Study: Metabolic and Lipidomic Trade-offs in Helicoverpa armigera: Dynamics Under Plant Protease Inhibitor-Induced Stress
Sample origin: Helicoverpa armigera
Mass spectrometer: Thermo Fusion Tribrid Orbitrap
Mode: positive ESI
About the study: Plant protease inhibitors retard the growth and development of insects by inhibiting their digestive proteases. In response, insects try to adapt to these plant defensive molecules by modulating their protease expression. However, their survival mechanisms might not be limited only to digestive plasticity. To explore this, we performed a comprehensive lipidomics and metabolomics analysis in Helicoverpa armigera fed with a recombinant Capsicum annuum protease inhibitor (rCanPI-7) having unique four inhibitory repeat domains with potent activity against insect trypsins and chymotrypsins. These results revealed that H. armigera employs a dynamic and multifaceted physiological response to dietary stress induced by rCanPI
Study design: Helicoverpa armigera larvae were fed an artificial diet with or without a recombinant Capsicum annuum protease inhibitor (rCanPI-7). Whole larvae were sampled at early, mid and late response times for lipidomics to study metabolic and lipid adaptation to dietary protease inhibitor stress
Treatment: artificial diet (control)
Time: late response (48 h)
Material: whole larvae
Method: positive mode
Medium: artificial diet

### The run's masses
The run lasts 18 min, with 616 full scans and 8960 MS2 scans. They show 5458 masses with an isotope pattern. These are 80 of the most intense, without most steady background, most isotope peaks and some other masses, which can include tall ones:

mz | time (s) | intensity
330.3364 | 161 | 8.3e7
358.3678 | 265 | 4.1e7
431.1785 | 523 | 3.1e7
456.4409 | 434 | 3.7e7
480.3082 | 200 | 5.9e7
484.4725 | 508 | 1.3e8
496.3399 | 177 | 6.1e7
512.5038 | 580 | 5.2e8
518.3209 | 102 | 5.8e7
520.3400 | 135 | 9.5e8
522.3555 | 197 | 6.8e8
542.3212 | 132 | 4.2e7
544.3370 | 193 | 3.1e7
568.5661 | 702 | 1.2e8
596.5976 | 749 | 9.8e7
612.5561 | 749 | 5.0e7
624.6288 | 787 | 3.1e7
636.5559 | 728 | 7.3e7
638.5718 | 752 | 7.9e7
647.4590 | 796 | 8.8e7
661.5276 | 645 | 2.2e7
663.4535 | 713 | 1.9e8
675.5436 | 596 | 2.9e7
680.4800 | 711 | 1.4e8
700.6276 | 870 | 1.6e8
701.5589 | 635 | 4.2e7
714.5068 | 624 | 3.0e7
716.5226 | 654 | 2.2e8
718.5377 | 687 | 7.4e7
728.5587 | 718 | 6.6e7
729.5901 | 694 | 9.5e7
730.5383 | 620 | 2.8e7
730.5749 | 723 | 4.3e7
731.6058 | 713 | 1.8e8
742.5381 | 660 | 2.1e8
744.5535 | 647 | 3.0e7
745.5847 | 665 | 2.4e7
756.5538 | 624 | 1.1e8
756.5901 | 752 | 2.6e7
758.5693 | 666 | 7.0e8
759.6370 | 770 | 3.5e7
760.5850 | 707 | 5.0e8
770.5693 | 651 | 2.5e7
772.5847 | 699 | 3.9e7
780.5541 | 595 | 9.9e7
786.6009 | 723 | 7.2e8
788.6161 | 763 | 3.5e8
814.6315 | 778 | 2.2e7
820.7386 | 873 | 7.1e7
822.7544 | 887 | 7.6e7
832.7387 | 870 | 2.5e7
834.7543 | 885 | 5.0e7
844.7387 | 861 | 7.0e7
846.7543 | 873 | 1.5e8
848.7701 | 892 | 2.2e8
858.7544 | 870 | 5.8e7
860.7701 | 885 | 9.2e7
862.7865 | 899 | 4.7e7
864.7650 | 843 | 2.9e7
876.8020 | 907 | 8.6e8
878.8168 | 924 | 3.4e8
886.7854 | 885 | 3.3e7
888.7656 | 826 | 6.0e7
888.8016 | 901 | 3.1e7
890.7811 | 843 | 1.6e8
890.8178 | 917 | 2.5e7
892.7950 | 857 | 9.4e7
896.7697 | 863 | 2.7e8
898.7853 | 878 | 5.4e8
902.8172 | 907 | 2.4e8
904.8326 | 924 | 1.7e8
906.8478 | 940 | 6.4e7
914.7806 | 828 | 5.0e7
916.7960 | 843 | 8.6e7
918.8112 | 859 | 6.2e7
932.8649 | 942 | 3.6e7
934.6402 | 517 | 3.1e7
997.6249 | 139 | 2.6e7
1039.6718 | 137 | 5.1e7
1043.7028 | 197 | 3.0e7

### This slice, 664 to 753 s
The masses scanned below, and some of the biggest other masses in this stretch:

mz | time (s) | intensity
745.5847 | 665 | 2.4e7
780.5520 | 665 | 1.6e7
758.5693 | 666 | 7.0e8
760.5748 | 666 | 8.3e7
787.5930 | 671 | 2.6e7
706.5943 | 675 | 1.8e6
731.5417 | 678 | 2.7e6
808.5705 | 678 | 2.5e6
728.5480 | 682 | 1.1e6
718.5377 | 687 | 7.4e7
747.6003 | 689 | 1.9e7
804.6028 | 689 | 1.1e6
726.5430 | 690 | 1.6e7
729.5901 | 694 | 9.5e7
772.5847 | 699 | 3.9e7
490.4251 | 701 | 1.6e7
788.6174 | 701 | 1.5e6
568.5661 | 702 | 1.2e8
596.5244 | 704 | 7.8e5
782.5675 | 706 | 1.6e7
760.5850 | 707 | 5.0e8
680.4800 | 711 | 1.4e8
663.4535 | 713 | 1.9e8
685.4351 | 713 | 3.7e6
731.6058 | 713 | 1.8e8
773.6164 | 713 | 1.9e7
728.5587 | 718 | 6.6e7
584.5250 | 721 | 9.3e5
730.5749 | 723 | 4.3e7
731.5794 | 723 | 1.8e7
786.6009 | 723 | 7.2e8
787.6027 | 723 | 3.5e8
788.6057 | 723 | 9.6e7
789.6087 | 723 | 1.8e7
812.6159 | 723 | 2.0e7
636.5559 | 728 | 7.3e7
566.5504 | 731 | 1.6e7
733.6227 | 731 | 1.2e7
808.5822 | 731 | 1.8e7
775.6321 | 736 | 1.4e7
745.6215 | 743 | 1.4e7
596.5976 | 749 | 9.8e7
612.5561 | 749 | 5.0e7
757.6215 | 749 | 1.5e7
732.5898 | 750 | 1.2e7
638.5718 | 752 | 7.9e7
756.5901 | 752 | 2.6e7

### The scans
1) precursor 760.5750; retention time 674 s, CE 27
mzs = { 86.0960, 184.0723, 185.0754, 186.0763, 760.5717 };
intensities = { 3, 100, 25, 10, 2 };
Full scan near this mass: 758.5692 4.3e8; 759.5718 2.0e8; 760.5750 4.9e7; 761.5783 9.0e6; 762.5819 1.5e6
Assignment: [M+H]+ of PC 34:2, C42H80NO8P. The selected precursor is its M+2 isotope peak. Estimated probability 0.92.

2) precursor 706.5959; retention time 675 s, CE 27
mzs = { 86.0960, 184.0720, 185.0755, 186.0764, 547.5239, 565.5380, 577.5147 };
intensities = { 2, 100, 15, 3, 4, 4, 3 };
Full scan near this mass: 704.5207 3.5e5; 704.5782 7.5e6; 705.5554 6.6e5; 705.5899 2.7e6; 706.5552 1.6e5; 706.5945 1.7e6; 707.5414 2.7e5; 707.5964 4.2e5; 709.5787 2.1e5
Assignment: Tentative composition C39H82N2O6P+. The selected precursor is its M+1 isotope peak. Estimated probability 0.74.

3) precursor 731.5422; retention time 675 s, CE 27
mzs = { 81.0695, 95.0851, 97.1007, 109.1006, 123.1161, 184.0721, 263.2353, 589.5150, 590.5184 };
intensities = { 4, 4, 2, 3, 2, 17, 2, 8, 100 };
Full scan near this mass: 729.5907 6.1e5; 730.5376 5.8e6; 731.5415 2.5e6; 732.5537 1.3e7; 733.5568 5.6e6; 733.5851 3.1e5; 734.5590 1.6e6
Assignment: Tentative composition C40H77NO8P+. The selected precursor is its M+1 isotope peak.

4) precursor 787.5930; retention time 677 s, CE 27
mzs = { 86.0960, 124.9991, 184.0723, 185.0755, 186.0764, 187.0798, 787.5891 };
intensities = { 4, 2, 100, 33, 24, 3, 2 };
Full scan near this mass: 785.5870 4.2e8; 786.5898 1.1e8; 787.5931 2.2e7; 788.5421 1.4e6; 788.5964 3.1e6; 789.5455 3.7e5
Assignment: Tentative composition C43H84N2O8P+. This ion alone may not settle the call. Estimated probability 0.71.
Peak assignments: 184.0723: C5H15NO4P+; 787.5891: C43H84N2O8P+ (precursor)

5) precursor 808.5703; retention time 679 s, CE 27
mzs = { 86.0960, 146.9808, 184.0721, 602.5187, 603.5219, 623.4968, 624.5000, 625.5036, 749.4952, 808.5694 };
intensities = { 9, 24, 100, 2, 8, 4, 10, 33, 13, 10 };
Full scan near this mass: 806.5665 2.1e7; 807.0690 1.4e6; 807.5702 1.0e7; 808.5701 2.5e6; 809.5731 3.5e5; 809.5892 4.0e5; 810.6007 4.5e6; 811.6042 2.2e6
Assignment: Tentative composition C42H83NO11P+. The call may need more than this one scan. Estimated probability 0.82.
Candidates for C42H82NO11P [M+H]+, with the chance of each: CCCCCCCCCCCCCCCC(=O)OCC(COP(=O)([O-])OCC[N+](C)(C)C)OC(=O)CCCCCCCC1OOC(CCCCCCCC)O1, p=24%; none of these, p=76%
Peak assignments: 86.0960: C5H12N+; 184.0721: C5H15NO4P+; 623.4968: C34H72O7P+ (C8H11NO4 lost); 625.5036: C40H67NO4+•; 749.4952: C39H74O11P+ (C3H9N lost); 808.5694: C42H83NO11P+ (precursor)

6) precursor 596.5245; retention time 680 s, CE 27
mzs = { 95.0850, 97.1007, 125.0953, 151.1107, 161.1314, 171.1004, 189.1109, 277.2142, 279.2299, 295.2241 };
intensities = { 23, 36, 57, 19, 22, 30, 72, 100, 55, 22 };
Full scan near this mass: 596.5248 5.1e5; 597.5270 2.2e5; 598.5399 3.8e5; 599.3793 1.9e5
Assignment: Tentative composition C36H70NO5+. The call may need more than this one scan. Estimated probability 0.78.
Peak assignments: 95.0850: C7H11+; 97.1007: C7H13+; 125.0953: C8H13O+; 151.1107: C10H15O+; 161.1314: C12H17+; 171.1004: C9H15O3+; 189.1109: C9H17O4+; 277.2142: C18H29O2+; 279.2299: C18H31O2+; 295.2241: C18H31O3+

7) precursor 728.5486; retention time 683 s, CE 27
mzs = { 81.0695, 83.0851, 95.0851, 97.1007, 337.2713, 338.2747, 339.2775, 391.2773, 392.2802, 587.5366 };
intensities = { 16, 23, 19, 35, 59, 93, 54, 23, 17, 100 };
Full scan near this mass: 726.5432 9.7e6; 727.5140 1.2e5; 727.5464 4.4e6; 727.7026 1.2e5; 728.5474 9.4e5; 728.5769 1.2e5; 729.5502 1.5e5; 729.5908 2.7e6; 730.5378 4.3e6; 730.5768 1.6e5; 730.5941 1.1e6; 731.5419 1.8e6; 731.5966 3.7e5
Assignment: Tentative composition C41H77NO7P+. The selected precursor is its M+2 isotope peak. Estimated probability 0.68.

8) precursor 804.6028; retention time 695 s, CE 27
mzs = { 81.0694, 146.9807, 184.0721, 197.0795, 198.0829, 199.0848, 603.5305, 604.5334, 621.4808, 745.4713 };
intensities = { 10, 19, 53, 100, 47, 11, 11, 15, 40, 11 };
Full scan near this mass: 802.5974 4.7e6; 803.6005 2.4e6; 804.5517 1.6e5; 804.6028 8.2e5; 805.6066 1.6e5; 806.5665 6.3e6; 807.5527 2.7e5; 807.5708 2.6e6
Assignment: By mass alone: 81.0694 C6H9+.

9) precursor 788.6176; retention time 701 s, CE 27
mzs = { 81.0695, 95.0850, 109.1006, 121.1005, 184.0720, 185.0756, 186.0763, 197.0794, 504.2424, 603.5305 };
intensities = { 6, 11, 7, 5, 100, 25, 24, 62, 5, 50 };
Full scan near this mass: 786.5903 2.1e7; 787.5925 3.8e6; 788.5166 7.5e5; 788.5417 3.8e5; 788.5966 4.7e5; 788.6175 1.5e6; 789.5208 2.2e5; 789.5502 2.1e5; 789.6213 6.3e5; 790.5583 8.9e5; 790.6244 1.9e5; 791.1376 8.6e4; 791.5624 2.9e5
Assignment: Likely the lipid PC 36:1 (C44H86NO8P, [M+H]+). Estimated probability 0.78. The spectrum may be mixed.
Peak assignments: 81.0695: C6H9+; 95.0850: C7H11+; 109.1006: C8H13+; 121.1005: C9H13+; 184.0720: C5H15NO4P+; 197.0794: C10H13O4+; 603.5305: C39H71O4+

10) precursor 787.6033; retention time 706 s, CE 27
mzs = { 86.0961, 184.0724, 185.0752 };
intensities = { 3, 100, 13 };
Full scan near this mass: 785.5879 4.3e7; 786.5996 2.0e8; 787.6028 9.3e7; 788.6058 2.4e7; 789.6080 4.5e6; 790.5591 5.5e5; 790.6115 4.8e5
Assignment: Composition C44H85NO8P+; not identified further. Estimated probability 0.95. Class: Glycerophospholipids. The selected precursor is its M+1 isotope peak.

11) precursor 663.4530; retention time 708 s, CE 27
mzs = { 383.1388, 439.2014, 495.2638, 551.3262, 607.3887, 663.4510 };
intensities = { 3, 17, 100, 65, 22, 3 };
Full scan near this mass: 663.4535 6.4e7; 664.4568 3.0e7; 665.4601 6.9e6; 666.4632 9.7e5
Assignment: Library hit: Tris(2,4-di-tert-butylphenyl)phosphate; C42H63O4P; [M+H]+; c1(C(C)(C)C)cc(C(C)(C)C)ccc1OP(=O)(Oc1ccc(C(C)(C)C)cc1C(C)(C)C)Oc1ccc(C(C)(C)C)cc1C(C)(C)C.
Peak assignments: 383.1388: C22H24O4P+; 439.2014: C26H32O4P+; 495.2638: C30H40O4P+ (C12H24 lost); 551.3262: C34H48O4P+ (C8H16 lost); 607.3887: C38H56O4P+ (C4H8 lost); 663.4510: C42H64O4P+ (precursor)

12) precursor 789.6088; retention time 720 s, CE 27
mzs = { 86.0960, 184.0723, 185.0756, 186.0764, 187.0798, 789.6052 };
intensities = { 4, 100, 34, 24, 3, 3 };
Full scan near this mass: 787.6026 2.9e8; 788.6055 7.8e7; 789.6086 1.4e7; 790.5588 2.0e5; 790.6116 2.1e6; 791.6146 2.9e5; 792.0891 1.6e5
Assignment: Tentative composition C43H86N2O8P+. This ion alone may not settle the call. Estimated probability 0.59.
Peak assignments: 184.0723: C5H15NO4P+; 789.6052: C43H86N2O8P+ (precursor)

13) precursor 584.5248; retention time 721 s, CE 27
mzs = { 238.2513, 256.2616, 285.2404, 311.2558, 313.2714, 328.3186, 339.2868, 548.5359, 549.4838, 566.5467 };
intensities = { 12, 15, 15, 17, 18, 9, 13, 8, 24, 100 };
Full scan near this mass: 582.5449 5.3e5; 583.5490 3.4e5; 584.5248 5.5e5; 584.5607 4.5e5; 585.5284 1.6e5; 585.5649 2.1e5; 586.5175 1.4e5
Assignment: Composition C35H70NO5+; not identified further. Estimated probability 0.99.
Peak assignments: 238.2513: C16H32N+; 256.2616: C16H34NO+; 285.2404: C17H33O3+; 311.2558: C19H35O3+; 313.2714: C19H37O3+; 328.3186: C20H42NO2+; 339.2868: C21H39O3+; 549.4838: C35H65O4+ (H2O + NH3 lost)

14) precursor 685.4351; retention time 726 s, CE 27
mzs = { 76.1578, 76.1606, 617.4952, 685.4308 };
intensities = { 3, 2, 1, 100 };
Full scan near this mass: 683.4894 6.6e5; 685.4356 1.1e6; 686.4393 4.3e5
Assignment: This mass peaks at the same time as that of scan 11, and the two masses fit one molecule, C42H63O4P, as [M+H]+ there and [M+Na]+ here. The ion is then C42H63NaO4P+.

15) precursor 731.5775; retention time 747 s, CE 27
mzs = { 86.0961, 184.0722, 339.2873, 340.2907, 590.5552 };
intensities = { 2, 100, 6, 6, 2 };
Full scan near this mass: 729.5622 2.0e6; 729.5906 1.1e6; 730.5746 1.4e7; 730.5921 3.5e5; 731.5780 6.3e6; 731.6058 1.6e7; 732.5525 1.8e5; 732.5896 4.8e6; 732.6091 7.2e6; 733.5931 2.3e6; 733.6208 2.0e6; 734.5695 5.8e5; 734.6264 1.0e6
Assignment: Composition C41H81NO7P+; not identified further. The selected precursor is its M+1 isotope peak. Estimated probability 0.97. The spectrum may be mixed.

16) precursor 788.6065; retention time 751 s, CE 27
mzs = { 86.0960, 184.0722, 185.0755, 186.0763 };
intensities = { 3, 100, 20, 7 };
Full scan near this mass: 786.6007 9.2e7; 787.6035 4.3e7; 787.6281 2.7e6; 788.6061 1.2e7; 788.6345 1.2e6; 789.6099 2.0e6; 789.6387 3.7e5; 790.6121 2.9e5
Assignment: Tentative composition C44H85NO8P+. The selected precursor is its M+2 isotope peak. Estimated probability 0.84.

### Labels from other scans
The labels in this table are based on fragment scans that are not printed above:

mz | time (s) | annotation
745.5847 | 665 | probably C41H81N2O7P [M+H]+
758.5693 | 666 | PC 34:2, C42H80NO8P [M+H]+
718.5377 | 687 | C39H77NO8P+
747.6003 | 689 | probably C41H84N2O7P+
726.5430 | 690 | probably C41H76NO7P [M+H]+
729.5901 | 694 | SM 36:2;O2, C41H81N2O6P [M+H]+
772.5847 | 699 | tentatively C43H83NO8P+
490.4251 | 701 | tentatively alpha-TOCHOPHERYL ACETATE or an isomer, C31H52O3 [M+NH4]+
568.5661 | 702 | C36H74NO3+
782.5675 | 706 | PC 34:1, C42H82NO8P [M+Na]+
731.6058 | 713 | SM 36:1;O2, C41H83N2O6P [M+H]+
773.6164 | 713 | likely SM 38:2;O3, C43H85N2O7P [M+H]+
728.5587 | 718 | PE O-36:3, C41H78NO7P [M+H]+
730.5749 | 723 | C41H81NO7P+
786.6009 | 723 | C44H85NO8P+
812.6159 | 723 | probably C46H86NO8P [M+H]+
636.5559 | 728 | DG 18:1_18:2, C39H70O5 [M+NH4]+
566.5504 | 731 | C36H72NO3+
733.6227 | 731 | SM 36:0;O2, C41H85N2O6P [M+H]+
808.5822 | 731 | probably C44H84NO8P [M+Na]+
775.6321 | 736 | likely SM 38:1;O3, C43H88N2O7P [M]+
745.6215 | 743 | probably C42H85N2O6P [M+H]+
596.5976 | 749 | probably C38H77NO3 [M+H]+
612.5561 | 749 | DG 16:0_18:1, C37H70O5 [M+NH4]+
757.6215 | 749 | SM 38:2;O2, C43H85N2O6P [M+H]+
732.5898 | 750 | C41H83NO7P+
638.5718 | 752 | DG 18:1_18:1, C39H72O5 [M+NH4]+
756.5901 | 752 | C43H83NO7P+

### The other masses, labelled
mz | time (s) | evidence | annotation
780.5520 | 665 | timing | probably [M+Na]+ of the molecule that gives 758.5693 (PC 34:2)
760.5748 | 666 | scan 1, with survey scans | probably an isotope peak of 758.5693
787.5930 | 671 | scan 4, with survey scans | probably an isotope peak of 784.5853, and not the ion that its scan alone suggests
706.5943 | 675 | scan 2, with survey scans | probably an isotope peak of 705.5919
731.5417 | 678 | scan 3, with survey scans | probably an isotope peak of 730.5377
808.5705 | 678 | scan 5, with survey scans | probably an isotope peak of 806.5664, and not the ion that its scan alone suggests
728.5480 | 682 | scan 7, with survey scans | probably an isotope peak of 726.5430
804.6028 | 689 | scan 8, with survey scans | probably an isotope peak of 802.5971
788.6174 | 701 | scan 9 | likely PC 36:1, C44H86NO8P [M+H]+ (the spectrum may be mixed)
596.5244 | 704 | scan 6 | tentatively C36H70NO5+
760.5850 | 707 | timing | probably [M+H]+ of the molecule that gives 782.5675 (PC 34:1)
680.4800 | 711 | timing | probably [M+NH4]+ of the molecule that gives 663.4535 (putatively Tris(2,4-di-tert-butylphenyl)phosphate), usually a lab contaminant
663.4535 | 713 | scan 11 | putatively Tris(2,4-di-tert-butylphenyl)phosphate, C42H63O4P [M+H]+, usually a lab contaminant
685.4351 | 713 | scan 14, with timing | probably [M+Na]+ of the molecule that gives 663.4535 (putatively Tris(2,4-di-tert-butylphenyl)phosphate), usually a lab contaminant
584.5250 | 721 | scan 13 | C35H70NO5+
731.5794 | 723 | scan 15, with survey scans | probably an isotope peak of 730.5749
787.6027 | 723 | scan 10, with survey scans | probably an isotope peak of 786.6009
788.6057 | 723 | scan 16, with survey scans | probably an isotope peak of 786.6009
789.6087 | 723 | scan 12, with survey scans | probably an isotope peak of 786.6009, and not the ion that its scan alone suggests

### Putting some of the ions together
- At 666 s, 2 masses probably come from one molecule, PC 34:2 (C42H80NO8P): 758.5693 [M+H]+ and 780.5520 [M+Na]+.
- At 706 s, 2 masses probably come from one molecule, PC 34:1 (C42H82NO8P): 782.5675 [M+Na]+ and 760.5850 [M+H]+.
- At 713 s, 3 masses probably come from one molecule, putatively Tris(2,4-di-tert-butylphenyl)phosphate (C42H63O4P), usually a lab contaminant: 663.4535 [M+H]+, 685.4351 [M+Na]+ and 680.4800 [M+NH4]+.